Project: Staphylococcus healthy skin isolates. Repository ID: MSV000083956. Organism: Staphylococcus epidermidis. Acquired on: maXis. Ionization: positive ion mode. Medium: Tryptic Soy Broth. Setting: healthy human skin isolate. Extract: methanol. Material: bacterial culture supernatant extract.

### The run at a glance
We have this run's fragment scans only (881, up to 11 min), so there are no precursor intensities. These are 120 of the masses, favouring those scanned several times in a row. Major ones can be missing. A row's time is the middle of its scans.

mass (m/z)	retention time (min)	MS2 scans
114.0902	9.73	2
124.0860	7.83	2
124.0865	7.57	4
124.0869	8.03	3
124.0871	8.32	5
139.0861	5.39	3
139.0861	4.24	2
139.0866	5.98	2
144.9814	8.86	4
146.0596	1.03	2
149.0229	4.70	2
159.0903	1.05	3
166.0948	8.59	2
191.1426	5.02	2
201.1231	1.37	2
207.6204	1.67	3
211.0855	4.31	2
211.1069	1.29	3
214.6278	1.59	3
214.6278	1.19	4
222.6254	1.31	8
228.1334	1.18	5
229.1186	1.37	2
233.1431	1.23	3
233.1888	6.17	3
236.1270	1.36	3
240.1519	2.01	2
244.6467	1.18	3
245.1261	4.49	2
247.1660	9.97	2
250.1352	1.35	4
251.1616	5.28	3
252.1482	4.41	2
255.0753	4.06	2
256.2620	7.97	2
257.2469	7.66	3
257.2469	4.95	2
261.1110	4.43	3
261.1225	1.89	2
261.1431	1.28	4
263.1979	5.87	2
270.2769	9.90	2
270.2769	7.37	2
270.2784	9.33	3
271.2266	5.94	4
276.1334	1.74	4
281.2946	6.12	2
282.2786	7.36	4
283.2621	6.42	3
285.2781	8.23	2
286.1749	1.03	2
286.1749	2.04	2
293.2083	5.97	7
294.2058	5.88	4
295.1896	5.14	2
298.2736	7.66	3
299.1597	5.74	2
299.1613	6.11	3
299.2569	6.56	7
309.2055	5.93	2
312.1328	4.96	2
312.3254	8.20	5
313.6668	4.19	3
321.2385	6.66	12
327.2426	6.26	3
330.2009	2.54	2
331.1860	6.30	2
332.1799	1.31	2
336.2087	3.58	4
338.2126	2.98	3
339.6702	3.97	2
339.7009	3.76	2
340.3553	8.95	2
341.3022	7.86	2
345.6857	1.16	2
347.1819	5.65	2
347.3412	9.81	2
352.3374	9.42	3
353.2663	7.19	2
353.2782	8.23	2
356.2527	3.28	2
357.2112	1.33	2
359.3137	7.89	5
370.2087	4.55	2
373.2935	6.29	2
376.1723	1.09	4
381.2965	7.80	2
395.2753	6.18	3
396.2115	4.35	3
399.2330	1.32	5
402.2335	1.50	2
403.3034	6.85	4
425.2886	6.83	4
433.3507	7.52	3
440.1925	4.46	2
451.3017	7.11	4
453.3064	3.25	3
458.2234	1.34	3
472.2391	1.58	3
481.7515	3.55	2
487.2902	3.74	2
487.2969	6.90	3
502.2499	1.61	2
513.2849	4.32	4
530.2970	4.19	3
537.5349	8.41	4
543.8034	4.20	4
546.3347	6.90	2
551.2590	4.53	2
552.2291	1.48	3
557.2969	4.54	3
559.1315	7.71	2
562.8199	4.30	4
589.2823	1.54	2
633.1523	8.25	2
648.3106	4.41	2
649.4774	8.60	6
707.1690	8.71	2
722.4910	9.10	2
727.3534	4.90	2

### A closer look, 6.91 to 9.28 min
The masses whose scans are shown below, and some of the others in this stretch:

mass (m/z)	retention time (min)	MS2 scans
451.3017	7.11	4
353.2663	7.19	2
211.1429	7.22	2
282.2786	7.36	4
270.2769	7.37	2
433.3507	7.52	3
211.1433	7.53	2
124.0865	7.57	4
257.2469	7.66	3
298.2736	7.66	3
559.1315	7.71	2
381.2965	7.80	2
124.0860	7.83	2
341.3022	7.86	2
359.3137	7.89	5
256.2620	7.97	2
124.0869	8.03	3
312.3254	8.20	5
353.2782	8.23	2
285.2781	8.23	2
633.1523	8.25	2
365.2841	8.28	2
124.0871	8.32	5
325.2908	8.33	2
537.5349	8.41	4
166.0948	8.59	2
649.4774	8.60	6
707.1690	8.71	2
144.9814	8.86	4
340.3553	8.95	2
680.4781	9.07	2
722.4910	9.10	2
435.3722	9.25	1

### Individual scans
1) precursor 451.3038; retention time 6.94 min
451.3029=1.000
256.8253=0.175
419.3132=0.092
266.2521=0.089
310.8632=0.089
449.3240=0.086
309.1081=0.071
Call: Best ion formula, uncertain: C24H44NaO6+. Another ion of the same compound would help confirm this.

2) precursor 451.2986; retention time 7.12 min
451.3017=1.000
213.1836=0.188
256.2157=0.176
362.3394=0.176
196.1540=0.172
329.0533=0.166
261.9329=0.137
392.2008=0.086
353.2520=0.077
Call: Best ion formula, uncertain: C24H44NaO6+. Another ion of the same compound would help confirm this.

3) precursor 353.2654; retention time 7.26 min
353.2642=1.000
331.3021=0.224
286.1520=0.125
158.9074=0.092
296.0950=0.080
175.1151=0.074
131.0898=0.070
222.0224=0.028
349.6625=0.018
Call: Composition C19H38NaO4+; not identified further. Another ion of the same compound would help confirm this.

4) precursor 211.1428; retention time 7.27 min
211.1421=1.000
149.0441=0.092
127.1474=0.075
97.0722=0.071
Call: Best ion formula, uncertain: C11H19N2O2+. A better scan would help confirm this.

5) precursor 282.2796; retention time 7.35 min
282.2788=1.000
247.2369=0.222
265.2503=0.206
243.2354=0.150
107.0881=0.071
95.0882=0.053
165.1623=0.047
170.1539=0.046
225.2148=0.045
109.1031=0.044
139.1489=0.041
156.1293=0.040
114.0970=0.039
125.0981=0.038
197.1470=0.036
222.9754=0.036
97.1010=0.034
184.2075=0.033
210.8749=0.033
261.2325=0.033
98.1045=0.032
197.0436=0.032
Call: Best ion formula, uncertain: C18H36NO+.

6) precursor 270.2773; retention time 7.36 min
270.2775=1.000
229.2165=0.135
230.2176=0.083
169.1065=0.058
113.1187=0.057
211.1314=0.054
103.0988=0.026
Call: Best ion formula, uncertain: C17H36NO+. A better scan would help confirm this.

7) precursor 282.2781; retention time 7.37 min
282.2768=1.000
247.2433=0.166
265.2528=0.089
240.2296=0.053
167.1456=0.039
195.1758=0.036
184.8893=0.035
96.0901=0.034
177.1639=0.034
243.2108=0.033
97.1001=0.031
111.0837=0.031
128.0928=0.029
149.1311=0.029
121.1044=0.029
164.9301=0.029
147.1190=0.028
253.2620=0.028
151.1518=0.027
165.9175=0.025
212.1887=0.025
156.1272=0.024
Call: Composition C18H36NO+; not identified further.

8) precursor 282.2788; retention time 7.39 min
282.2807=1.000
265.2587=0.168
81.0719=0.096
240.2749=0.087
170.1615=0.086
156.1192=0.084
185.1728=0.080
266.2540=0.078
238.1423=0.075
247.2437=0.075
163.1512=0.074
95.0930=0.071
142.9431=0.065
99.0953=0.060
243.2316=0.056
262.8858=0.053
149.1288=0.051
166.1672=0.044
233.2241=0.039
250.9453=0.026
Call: Composition C18H36NO+; not identified further. A better scan would help confirm this.

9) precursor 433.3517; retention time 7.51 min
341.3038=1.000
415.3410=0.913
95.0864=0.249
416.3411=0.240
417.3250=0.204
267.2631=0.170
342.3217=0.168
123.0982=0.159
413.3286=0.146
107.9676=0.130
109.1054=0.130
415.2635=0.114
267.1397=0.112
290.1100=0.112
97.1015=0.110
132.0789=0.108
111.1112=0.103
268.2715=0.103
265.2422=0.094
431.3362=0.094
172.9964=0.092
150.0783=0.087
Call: Ion C24H49O6+, likely [M+H]+ of C24H48O6; structure open. Confidence 0.81. Likely class: Glycerolipids.
Peaks:
  95.0864: C7H11+
  97.1015: C7H13+
  341.3038: C21H41O3+ (C3H8O3 lost)
  415.3410: C24H47O5+ (H2O lost)
  417.3250: C23H45O6+ (CH4 lost)
Chance of each structure for C24H48O6 [M+H]+:
  3-(2,3-Dihydroxypropoxy)-2-hydroxypropyl stearate, CCCCCCCCCCCCCCCCCC(=O)OCC(O)COCC(O)CO: 0.38
  CC(C)CCCCCCCCCCCCCCC(=O)OCC(O)COCC(O)CO: 0.09
  [2-(2,3-dihydroxypropoxy)-3-hydroxypropyl] octadecanoate, CCCCCCCCCCCCCCCCCC(=O)OCC(CO)OCC(O)CO: 0.07
  CCCCCCCCCCCCCCCCCC(=O)OC(CO)COCC(O)CO: 0.06
  CC(C)CCCCCCCCCCCCCCC(=O)OC(CO)COCC(O)CO: 0.03
  other: 0.37

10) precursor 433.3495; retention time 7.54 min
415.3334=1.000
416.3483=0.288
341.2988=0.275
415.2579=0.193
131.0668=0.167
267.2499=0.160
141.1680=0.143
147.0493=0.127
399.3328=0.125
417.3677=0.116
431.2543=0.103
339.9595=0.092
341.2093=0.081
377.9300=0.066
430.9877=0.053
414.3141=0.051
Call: Best ion formula, uncertain: C24H49O6+. A better scan would help confirm this. Some main peaks are unassigned, so the spectrum may be mixed.

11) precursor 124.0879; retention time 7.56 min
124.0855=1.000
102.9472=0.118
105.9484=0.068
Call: Best ion formula, uncertain: C6H10N3+. May be an in-source fragment.

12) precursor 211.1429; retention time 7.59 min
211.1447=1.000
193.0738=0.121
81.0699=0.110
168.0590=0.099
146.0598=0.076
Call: Composition C11H19N2O2+; not identified further. A better scan would help confirm this.

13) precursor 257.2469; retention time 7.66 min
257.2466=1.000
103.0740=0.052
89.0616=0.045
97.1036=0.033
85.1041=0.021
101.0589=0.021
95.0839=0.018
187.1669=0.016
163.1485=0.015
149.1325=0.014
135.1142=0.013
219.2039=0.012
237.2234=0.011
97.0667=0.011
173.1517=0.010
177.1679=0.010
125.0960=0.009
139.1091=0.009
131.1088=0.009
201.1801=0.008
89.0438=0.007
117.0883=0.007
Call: Ion C16H33O2+, likely [M+H]+ of C16H32O2; structure open.

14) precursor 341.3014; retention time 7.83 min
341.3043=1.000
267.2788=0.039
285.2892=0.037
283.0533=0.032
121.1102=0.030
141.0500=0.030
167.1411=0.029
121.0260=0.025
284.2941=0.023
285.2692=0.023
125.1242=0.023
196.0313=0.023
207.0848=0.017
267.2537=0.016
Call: Best ion formula, uncertain: C21H41O3+. A better scan would help confirm this.

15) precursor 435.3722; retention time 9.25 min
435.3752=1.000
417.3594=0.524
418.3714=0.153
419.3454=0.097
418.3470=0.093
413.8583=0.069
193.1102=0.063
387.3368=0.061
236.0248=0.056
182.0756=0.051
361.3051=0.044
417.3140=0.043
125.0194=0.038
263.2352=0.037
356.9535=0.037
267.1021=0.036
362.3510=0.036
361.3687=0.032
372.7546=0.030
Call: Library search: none. Formula candidates: C25H47N4O2+ 0.30. Precursor loses NH3 to 418.3470, H2O to 417.3594.

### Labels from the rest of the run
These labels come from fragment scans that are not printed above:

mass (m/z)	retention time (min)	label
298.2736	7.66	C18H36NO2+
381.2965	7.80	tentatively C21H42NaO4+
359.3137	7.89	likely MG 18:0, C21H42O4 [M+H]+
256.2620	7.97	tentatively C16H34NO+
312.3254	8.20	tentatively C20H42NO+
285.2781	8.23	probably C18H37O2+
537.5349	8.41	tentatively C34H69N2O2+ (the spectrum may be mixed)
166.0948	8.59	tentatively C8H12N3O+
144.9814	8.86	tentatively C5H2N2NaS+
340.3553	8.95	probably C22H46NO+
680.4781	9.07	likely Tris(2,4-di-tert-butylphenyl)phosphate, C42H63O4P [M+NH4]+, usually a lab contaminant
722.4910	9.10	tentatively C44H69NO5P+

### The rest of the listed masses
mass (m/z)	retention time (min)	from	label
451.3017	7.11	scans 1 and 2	tentatively C24H44NaO6+
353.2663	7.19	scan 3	probably C19H38NaO4+
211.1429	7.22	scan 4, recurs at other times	tentatively C11H19N2O2+ (perhaps background, or a peak's tail)
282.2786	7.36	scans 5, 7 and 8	tentatively C18H36NO+
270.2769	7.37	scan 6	tentatively C17H36NO+
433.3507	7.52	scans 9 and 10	probably C24H48O6 [M+H]+
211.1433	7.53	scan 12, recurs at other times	probably C11H19N2O2+ (perhaps background, or a peak's tail)
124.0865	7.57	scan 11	tentatively C6H10N3+
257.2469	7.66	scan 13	probably C16H32O2 [M+H]+
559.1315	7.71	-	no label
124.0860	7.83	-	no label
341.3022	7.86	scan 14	tentatively C21H41O3+
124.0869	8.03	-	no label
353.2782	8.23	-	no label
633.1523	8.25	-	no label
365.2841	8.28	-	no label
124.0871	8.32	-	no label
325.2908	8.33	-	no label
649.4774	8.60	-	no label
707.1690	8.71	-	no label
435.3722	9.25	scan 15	no label